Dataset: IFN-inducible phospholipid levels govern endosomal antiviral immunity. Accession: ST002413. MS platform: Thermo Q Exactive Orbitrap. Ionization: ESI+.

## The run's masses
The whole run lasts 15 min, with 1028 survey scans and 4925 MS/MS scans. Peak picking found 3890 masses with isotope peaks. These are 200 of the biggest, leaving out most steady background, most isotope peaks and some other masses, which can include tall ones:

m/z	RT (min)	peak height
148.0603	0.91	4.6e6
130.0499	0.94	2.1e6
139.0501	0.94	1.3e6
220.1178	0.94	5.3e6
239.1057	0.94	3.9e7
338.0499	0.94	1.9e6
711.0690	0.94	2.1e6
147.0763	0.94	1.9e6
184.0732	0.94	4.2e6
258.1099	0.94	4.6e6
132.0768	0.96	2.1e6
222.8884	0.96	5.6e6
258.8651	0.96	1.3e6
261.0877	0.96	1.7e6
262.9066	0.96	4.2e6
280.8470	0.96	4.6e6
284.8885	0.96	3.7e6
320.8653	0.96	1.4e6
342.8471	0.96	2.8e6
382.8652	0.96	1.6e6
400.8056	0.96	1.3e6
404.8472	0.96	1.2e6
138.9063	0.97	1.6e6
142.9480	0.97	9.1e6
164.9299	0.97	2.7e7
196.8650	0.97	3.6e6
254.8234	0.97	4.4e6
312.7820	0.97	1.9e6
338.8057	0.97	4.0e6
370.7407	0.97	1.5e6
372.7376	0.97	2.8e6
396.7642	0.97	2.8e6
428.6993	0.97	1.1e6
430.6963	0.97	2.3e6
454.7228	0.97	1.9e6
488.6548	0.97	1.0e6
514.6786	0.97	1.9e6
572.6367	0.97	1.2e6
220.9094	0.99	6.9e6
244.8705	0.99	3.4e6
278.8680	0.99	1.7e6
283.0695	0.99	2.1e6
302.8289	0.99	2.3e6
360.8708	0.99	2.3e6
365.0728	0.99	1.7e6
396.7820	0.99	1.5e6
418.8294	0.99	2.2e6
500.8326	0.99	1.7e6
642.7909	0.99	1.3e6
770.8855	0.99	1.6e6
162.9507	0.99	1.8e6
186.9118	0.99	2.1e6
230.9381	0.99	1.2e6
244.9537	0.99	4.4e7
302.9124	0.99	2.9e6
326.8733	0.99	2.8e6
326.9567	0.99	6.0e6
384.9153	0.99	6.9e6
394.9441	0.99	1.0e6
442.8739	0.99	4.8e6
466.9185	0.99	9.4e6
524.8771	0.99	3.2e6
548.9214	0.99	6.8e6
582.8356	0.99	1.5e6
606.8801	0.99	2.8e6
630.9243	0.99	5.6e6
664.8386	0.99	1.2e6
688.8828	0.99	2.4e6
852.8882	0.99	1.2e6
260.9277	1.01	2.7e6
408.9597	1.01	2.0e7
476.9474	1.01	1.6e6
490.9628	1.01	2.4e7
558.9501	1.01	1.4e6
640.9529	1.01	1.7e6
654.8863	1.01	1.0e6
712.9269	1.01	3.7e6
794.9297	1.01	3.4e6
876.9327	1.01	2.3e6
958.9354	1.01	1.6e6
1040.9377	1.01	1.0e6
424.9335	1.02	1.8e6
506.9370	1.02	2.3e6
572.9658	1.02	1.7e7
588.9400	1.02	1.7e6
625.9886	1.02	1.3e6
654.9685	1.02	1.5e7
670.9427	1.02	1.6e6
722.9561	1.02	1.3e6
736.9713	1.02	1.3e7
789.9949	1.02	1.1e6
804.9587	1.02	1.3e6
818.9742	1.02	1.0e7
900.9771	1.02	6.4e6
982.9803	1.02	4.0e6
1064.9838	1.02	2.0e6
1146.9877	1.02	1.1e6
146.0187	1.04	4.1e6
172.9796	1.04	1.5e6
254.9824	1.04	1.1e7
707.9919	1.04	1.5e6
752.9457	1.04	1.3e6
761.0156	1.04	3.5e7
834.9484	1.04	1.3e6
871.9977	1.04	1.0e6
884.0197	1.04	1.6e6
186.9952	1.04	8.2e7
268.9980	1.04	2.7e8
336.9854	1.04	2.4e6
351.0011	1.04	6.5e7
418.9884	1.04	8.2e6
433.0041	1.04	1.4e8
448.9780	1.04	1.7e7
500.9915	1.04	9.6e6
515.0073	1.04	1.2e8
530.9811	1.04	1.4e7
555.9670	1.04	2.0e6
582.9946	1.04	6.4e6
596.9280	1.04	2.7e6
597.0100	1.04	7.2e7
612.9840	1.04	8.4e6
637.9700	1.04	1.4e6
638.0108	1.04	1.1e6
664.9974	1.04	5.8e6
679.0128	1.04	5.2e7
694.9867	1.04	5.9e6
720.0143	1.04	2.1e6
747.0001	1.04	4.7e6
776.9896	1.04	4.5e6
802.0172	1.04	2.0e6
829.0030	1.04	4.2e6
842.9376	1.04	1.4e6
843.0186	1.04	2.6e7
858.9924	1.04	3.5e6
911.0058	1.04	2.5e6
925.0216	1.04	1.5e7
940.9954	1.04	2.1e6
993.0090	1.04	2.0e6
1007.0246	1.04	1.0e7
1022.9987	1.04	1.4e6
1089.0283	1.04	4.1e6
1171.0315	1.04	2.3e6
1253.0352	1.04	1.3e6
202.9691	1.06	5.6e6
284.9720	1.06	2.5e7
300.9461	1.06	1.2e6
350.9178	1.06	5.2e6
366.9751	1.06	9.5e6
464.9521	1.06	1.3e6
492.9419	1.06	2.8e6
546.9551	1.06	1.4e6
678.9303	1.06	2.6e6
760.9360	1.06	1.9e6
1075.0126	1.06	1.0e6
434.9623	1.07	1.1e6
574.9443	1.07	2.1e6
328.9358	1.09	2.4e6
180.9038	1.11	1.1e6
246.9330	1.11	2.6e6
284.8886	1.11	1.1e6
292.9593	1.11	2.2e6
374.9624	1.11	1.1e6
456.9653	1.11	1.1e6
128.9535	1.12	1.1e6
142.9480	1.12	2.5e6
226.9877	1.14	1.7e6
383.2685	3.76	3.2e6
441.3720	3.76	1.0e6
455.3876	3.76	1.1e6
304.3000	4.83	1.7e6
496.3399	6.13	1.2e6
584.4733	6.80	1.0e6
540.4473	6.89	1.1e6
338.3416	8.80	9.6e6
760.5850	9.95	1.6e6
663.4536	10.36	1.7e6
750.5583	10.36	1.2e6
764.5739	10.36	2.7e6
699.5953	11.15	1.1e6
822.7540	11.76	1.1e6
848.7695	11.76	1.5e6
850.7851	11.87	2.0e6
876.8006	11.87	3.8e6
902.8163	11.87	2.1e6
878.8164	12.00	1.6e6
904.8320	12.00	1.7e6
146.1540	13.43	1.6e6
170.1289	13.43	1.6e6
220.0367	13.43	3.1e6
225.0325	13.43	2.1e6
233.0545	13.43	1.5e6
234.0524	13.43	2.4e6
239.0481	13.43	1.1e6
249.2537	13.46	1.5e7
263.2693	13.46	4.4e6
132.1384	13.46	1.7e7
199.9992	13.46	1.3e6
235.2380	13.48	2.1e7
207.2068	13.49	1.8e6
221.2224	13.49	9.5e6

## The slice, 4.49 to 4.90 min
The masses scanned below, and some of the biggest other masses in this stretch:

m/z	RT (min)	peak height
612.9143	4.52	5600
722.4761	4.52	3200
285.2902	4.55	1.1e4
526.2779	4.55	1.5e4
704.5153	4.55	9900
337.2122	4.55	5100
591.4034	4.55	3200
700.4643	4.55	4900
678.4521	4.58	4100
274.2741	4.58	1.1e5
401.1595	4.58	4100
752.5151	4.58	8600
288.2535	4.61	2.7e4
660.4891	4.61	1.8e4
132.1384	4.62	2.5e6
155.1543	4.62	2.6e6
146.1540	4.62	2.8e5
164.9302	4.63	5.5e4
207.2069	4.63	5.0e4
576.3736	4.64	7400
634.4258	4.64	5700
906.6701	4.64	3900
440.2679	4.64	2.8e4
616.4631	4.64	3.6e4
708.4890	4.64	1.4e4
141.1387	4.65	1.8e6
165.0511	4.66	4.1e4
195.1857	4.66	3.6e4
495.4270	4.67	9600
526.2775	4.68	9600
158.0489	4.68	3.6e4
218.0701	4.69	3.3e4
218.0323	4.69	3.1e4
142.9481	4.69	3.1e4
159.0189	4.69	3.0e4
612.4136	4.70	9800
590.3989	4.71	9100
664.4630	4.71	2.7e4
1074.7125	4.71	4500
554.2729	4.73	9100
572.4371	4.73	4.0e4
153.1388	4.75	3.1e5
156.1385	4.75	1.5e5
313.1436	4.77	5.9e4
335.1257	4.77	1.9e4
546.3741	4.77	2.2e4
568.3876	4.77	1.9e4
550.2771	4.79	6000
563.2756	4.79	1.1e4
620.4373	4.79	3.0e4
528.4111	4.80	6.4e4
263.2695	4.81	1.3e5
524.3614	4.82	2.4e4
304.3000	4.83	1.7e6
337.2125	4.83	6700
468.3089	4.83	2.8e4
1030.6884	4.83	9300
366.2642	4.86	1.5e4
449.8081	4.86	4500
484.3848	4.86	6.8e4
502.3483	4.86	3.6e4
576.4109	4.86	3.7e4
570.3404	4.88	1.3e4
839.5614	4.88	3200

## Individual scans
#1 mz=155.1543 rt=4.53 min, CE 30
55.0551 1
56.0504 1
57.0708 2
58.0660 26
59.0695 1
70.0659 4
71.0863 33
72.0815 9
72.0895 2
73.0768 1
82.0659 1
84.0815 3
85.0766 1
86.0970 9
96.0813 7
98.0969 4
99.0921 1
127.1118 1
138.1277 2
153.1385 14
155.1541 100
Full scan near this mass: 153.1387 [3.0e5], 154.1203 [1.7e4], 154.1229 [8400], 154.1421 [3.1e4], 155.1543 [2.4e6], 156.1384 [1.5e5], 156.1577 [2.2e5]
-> The ion is C9H19N2+. Confidence 0.98.
Peaks:
- 155.1541 = C9H19N2+ precursor
- 138.1277 = C9H16N+ loss of NH3
- 98.0969 = C6H12N+ loss of C3H7N
- 96.0813 = C6H10N+ loss of C3H9N
- 86.0970 = C5H12N+ loss of C4H7N
- 84.0815 = C5H10N+ loss of C4H9N
- 72.0815 = C4H10N+ loss of C5H9N
- 71.0863 = C5H11+ loss of C4H8N2
- 70.0659 = C4H8N+ loss of C5H11N
- 58.0660 = C3H8N+ loss of C6H11N
- 57.0708 = C4H9+ loss of C5H10N2

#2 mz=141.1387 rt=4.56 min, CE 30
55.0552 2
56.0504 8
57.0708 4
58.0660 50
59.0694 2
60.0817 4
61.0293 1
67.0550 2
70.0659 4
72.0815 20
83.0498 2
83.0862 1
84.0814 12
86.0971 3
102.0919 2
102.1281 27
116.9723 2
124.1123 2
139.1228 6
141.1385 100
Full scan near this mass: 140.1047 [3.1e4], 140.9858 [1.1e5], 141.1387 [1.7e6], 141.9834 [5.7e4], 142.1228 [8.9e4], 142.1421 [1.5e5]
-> C8H17N2+; most likely C8H16N2 as [M+H]+. No structure assigned. Confidence 0.72.
Peaks:
- 141.1385 = C8H17N2+ precursor
- 102.1281 = C6H16N+ loss of C2HN
- 86.0971 = C5H12N+ loss of C3H5N
- 84.0814 = C5H10N+ loss of C3H7N
- 72.0815 = C4H10N+ loss of C4H7N
- 70.0659 = C4H8N+ loss of C4H9N
- 60.0817 = C3H10N+ loss of C5H7N
- 58.0660 = C3H8N+ loss of C5H9N
- 57.0708 = C4H9+ loss of C4H8N2
- 56.0504 = C3H6N+ loss of C5H11N

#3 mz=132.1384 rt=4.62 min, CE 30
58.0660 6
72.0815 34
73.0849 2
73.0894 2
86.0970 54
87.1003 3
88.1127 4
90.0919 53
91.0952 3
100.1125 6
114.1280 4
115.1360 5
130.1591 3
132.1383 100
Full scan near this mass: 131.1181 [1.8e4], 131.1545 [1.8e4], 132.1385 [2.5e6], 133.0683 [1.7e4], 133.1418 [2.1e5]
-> The ion is C7H18NO+. Confidence 1.00.
Peaks:
- 132.1383 = C7H18NO+ precursor
- 114.1280 = C7H16N+ loss of H2O
- 100.1125 = C6H14N+ loss of CH4O
- 90.0919 = C4H12NO+ loss of C3H6
- 88.1127 = C5H14N+ loss of C2H4O
- 86.0970 = C5H12N+ loss of C2H6O
- 72.0815 = C4H10N+ loss of C3H8O
- 58.0660 = C3H8N+ loss of C4H10O

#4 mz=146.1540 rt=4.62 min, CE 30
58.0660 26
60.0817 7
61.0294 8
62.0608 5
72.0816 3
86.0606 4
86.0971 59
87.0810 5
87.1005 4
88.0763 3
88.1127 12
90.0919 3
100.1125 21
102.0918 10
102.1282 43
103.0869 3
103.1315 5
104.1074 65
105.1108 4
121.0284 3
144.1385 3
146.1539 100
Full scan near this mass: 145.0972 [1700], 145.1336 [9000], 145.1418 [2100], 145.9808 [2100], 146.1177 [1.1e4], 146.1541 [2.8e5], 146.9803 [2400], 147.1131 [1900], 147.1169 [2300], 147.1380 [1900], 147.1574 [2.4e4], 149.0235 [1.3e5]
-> The ion is C8H20NO+. Confidence 0.93.
Peaks:
- 146.1539 = C8H20NO+ precursor
- 104.1074 = C5H14NO+ loss of C3H6
- 102.1282 = C6H16N+ loss of C2H4O
- 102.0918 = C5H12NO+ loss of C3H8
- 100.1125 = C6H14N+ loss of C2H6O
- 90.0919 = C4H12NO+ loss of C4H8
- 88.1127 = C5H14N+ loss of C3H6O
- 88.0763 = C4H10NO+ loss of C4H10
- 87.0810 = C5H11O+ loss of C3H9N
- 86.0971 = C5H12N+ loss of C3H8O
- 72.0816 = C4H10N+ loss of C4H10O
- 62.0608 = C2H8NO+ loss of C6H12
- 60.0817 = C3H10N+ loss of C5H10O
- 58.0660 = C3H8N+ loss of C5H12O

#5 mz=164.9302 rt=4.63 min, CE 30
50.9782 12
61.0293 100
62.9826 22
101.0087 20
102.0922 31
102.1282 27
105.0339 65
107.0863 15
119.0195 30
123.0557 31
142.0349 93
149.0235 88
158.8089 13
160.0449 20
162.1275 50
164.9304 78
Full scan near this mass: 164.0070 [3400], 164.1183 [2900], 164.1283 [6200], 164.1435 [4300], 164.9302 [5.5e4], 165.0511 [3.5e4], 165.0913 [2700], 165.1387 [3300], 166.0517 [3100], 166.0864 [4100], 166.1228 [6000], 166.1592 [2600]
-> No confident match or formula. The spectrum may be mixed.

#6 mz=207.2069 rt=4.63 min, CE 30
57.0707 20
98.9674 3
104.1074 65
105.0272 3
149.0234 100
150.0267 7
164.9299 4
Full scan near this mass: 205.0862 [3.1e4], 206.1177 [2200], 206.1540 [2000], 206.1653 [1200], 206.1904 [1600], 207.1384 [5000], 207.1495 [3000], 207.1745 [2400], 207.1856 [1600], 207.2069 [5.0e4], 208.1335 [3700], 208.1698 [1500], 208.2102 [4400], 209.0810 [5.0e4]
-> Ion formula probably C10H27N2O2+. This spectrum alone may not be enough to confirm it. Much of the strong signal is not assigned to this ion.

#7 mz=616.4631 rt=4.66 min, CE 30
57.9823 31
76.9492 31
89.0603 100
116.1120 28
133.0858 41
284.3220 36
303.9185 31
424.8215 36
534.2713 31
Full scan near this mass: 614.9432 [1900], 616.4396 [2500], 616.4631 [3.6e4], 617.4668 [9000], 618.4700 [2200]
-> Ion formula probably C30H66NO11+. Much of the strong signal is not assigned to this ion.

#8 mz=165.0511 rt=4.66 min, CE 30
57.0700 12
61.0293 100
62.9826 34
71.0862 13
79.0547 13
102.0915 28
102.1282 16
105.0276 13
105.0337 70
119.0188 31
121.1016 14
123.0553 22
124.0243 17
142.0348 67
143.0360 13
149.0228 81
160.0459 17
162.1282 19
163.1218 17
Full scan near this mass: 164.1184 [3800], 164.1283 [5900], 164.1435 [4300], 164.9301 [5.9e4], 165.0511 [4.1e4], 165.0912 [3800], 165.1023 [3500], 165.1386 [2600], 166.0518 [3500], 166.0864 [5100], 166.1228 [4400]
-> Small ions: 79.0547 C6H7+, 57.0700 C4H9+. The spectrum may be mixed.

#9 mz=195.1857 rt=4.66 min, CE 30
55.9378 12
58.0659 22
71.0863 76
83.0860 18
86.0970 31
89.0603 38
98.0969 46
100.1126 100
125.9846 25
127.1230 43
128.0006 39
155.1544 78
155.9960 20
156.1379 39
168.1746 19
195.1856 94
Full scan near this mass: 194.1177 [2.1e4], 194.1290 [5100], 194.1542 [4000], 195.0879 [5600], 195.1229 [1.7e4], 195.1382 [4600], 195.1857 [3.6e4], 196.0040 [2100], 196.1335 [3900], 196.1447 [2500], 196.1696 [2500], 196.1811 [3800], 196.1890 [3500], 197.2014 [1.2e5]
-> Ion formula probably C12H23N2+. Confidence 0.68.
Peaks:
- 195.1856 = C12H23N2+ precursor
- 168.1746 = C11H22N+ loss of HCN
- 155.1544 = C9H19N2+ loss of C3H4
- 127.1230 = C7H15N2+ loss of C5H8
- 100.1126 = C6H14N+ loss of C6H9N
- 98.0969 = C6H12N+ loss of C6H11N
- 86.0970 = C5H12N+ loss of C7H11N
- 83.0860 = C6H11+ loss of C6H12N2
- 71.0863 = C5H11+ loss of C7H12N2
- 58.0659 = C3H8N+ loss of C9H15N

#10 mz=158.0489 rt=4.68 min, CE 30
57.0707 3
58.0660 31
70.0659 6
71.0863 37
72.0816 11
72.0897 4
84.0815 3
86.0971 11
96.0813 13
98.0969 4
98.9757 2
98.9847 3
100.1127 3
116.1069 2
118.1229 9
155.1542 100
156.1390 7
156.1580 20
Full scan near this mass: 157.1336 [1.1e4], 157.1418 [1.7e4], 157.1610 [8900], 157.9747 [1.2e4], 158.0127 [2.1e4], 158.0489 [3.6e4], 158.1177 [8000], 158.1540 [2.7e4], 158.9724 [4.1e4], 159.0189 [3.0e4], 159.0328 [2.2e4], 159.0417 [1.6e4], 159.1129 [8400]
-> No annotation. The spectrum may be mixed.

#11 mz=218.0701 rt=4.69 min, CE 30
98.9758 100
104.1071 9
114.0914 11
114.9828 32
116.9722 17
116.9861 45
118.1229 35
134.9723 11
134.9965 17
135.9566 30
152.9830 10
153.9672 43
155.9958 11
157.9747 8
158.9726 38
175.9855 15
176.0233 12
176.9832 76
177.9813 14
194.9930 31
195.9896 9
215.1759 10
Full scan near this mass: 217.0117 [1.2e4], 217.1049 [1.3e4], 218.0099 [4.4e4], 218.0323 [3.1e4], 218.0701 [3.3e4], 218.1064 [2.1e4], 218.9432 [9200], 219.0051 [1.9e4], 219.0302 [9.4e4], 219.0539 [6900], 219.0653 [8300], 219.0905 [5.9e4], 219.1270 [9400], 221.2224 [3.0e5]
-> Small ions: 114.0914 C6H12NO+. The spectrum may be mixed.

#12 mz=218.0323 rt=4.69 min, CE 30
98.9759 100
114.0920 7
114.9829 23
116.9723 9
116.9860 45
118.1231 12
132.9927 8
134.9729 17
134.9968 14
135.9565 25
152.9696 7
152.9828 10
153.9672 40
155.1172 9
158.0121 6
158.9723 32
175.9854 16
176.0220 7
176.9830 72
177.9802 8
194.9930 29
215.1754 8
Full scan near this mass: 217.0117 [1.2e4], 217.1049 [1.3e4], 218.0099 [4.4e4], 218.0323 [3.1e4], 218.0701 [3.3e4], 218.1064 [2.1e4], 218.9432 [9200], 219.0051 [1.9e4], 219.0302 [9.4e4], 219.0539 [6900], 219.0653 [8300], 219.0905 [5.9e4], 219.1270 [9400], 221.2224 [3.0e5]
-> Likely inorganic or metal-containing ion. Confidence 0.80. The spectrum may be mixed.

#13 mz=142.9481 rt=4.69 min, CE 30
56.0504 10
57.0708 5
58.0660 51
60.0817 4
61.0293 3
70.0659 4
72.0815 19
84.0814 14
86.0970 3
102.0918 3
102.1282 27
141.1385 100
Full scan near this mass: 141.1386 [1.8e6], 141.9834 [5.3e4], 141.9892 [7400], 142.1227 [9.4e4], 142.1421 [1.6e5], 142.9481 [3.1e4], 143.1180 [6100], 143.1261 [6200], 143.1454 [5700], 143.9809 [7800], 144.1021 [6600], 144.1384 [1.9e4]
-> Unknown. The spectrum may be mixed.

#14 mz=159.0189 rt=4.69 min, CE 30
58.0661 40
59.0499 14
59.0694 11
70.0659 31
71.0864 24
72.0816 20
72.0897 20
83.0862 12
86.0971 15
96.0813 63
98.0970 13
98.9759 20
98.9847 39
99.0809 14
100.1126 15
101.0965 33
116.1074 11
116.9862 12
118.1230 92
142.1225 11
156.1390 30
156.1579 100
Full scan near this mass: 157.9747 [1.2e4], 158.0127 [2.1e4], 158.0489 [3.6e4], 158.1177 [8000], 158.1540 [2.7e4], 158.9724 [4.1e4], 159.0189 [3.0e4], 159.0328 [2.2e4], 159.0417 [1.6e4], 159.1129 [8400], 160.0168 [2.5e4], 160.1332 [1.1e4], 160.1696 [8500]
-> No annotation. The spectrum may be mixed.

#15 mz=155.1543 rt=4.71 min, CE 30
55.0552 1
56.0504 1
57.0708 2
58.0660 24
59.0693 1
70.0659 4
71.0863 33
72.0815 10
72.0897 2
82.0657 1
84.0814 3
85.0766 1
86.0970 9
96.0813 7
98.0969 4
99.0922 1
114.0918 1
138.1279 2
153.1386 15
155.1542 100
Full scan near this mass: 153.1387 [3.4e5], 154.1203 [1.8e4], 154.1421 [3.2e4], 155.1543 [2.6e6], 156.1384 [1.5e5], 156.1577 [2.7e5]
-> The ion is C9H19N2+. Confidence 0.98.
Peaks:
- 155.1542 = C9H19N2+ precursor
- 138.1279 = C9H16N+ loss of NH3
- 98.0969 = C6H12N+ loss of C3H7N
- 96.0813 = C6H10N+ loss of C3H9N
- 86.0970 = C5H12N+ loss of C4H7N
- 84.0814 = C5H10N+ loss of C4H9N
- 72.0815 = C4H10N+ loss of C5H9N
- 71.0863 = C5H11+ loss of C4H8N2
- 70.0659 = C4H8N+ loss of C5H11N
- 58.0660 = C3H8N+ loss of C6H11N
- 57.0708 = C4H9+ loss of C5H10N2

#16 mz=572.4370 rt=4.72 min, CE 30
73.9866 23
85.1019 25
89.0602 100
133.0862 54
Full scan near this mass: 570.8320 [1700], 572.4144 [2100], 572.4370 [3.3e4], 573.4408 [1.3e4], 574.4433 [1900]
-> The ion is C28H62NO10+. Confidence 0.98.
Peaks:
- 133.0862 = C6H13O3+
- 89.0602 = C4H9O2+
- 85.1019 = C6H13+

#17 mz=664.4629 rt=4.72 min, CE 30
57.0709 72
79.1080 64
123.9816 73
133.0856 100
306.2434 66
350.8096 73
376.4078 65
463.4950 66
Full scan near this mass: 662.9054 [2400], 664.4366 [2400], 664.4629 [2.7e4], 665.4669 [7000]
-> Ion formula probably C34H66NO11+. Confidence 0.57.
Peaks:
- 306.2434 = C19H32NO2+
- 133.0856 = C6H13O3+
- 57.0709 = C4H9+

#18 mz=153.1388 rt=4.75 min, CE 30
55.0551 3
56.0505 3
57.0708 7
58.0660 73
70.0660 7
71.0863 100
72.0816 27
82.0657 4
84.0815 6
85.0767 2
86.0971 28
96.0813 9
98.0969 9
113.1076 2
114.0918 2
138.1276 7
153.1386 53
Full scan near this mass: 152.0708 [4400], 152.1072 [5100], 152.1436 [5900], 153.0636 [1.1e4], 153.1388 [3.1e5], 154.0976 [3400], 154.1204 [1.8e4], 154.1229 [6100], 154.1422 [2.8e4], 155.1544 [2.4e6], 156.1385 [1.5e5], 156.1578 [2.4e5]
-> The ion is C9H17N2+. Confidence 0.99.
Peaks:
- 153.1386 = C9H17N2+ precursor
- 98.0969 = C6H12N+ loss of C3H5N
- 96.0813 = C6H10N+ loss of C3H7N
- 86.0971 = C5H12N+ loss of C4H5N
- 84.0815 = C5H10N+ loss of C4H7N
- 72.0816 = C4H10N+ loss of C5H7N
- 71.0863 = C5H11+ loss of C4H6N2
- 70.0660 = C4H8N+ loss of C5H9N
- 58.0660 = C3H8N+ loss of C6H9N
- 57.0708 = C4H9+ loss of C5H8N2

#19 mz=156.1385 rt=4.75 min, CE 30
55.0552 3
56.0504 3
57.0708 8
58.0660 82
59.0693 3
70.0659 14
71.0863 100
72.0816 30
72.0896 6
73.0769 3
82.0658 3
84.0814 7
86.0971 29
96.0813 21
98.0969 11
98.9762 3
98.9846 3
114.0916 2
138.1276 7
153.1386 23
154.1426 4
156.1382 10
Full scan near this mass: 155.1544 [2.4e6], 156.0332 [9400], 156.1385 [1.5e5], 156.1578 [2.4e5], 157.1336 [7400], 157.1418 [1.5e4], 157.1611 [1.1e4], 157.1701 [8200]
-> C9H18NO+; most likely C9H17NO as [M+H]+. No structure assigned. Confidence 0.91.
Peaks:
- 156.1382 = C9H18NO+ precursor
- 138.1276 = C9H16N+ loss of H2O
- 98.0969 = C6H12N+ loss of C3H6O
- 96.0813 = C6H10N+ loss of C3H8O
- 86.0971 = C5H12N+ loss of C4H6O
- 84.0814 = C5H10N+ loss of C4H8O
- 72.0816 = C4H10N+ loss of C5H8O
- 71.0863 = C5H11+ loss of C4H7NO
- 70.0659 = C4H8N+ loss of C5H10O
- 58.0660 = C3H8N+ loss of C6H10O
- 57.0708 = C4H9+ loss of C5H9NO

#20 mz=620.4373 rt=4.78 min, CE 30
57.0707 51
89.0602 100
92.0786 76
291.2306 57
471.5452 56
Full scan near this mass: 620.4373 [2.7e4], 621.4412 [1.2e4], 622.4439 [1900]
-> Ion formula probably C32H62NO10+. This scan alone may not settle the call.

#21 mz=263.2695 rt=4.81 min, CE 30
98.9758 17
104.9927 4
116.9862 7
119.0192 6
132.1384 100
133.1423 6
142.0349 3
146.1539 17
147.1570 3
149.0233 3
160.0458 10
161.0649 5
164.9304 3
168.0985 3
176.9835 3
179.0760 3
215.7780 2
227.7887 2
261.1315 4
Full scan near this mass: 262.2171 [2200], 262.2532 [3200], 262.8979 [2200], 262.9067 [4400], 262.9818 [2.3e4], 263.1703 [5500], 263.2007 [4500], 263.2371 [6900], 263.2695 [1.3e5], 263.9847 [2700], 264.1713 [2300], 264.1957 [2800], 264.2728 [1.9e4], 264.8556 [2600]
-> C14H35N2O2+; most likely C7H17NO as [2M+H]+. No structure assigned. This ion alone may not settle the call. Confidence 0.71.
Peaks:
- 146.1539 = C8H20NO+ loss of C6H15NO
- 132.1384 = C7H18NO+ loss of C7H17NO

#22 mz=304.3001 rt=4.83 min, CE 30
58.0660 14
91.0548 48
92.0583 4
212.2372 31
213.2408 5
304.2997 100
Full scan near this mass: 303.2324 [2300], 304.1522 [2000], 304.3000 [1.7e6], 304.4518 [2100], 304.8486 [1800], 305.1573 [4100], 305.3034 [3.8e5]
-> Benzododecinium, CCCCCCCCCCCC[N+](C)(C)Cc1ccccc1 or a close isomer (C21H38N, [M]+). Confidence 0.96.
Peaks:
- 304.2997 = C21H38N+ precursor
- 91.0548 = C7H7+
- 58.0660 = C3H8N+

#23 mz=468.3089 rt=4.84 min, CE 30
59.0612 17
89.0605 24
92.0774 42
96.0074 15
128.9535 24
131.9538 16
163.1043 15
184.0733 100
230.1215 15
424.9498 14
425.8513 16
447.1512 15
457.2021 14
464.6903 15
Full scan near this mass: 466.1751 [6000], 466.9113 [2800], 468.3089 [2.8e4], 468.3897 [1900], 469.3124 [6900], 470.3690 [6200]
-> Ion formula probably C22H47NO7P+. Much of the strong signal is not assigned to this ion.

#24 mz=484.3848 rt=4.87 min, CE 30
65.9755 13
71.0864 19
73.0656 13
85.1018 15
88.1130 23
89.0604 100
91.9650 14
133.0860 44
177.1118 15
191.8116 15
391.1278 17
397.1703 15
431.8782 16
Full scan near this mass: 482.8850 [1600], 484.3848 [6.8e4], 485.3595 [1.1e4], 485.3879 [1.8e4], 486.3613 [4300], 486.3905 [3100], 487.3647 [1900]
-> The ion is C24H54NO8+. Confidence 0.99. Likely class: Organooxygen compounds.
Peaks:
- 133.0860 = C6H13O3+
- 89.0604 = C4H9O2+
- 85.1018 = C6H13+
- 73.0656 = C4H9O+
- 71.0864 = C5H11+

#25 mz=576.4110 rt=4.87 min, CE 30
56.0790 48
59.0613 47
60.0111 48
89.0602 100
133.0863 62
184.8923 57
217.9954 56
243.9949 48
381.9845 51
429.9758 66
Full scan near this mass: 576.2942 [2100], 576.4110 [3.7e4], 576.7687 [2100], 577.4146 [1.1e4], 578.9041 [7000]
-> Ion formula probably C30H58NO9+. This scan alone may not settle the call. Much of the strong signal is not assigned to this ion.

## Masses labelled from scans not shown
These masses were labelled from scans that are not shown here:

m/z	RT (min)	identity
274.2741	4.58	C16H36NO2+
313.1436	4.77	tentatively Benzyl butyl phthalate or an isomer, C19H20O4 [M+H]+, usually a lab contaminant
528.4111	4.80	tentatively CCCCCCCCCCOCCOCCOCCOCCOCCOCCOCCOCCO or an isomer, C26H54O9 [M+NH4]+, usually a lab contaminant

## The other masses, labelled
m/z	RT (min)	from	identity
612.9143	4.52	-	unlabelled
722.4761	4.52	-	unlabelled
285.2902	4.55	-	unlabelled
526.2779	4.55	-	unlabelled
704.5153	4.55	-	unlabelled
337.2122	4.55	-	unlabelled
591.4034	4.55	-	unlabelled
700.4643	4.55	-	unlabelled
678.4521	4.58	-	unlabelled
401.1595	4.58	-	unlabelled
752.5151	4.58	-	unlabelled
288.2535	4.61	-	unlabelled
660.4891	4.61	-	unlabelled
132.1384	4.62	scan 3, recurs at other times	C7H18NO+ (perhaps background, or a peak's tail)
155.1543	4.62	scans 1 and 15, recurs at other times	C9H19N2+ (perhaps background, or a peak's tail)
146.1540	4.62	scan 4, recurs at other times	C8H20NO+ (perhaps background, or a peak's tail)
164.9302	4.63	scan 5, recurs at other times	unlabelled (perhaps background, or a peak's tail)
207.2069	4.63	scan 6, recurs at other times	tentatively C10H27N2O2+ (the spectrum may be mixed) (perhaps background, or a peak's tail)
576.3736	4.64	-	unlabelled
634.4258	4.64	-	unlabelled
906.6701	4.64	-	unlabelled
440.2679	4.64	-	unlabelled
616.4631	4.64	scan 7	tentatively C30H66NO11+ (the spectrum may be mixed)
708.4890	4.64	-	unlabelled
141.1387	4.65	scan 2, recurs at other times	probably C8H16N2 [M+H]+ (perhaps background, or a peak's tail)
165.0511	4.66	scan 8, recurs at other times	unlabelled (perhaps background, or a peak's tail)
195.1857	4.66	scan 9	tentatively C12H23N2+
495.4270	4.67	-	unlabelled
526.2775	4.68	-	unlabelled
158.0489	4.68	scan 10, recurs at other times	unlabelled (perhaps background, or a peak's tail)
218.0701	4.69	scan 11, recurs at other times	unlabelled (perhaps background, or a peak's tail)
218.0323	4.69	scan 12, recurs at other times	probably an inorganic or metal-containing ion (perhaps background, or a peak's tail)
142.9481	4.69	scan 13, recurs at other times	unlabelled (perhaps background, or a peak's tail)
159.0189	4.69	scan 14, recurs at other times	unlabelled (perhaps background, or a peak's tail)
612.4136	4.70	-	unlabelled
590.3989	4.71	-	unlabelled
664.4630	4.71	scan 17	tentatively C34H66NO11+
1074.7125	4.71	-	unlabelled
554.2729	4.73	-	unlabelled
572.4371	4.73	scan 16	C28H62NO10+
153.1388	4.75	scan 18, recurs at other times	C9H17N2+ (perhaps background, or a peak's tail)
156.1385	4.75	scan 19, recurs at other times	probably C9H17NO [M+H]+ (perhaps background, or a peak's tail)
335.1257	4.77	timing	probably [M+Na]+ of the molecule that gives 313.1436 (tentatively Benzyl butyl phthalate or an isomer), usually a lab contaminant
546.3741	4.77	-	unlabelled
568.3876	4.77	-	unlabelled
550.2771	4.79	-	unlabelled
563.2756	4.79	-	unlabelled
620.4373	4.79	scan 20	tentatively C32H62NO10+
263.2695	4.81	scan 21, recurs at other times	probably C7H17NO [2M+H]+ (perhaps background, or a peak's tail)
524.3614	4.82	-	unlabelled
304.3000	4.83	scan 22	Benzododecinium or an isomer, C21H38N [M]+, usually a lab contaminant
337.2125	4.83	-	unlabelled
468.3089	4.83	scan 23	tentatively C22H47NO7P+ (the spectrum may be mixed)
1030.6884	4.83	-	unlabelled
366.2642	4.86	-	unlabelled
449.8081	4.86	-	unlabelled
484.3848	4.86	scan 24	C24H54NO8+
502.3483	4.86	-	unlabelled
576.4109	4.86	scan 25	tentatively C30H58NO9+ (the spectrum may be mixed)
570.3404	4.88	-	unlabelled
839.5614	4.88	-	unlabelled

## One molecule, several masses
- At 4.77 min, 2 masses probably come from one molecule, tentatively Benzyl butyl phthalate or an isomer (C19H20O4), usually a lab contaminant: 313.1436 [M+H]+ and 335.1257 [M+Na]+.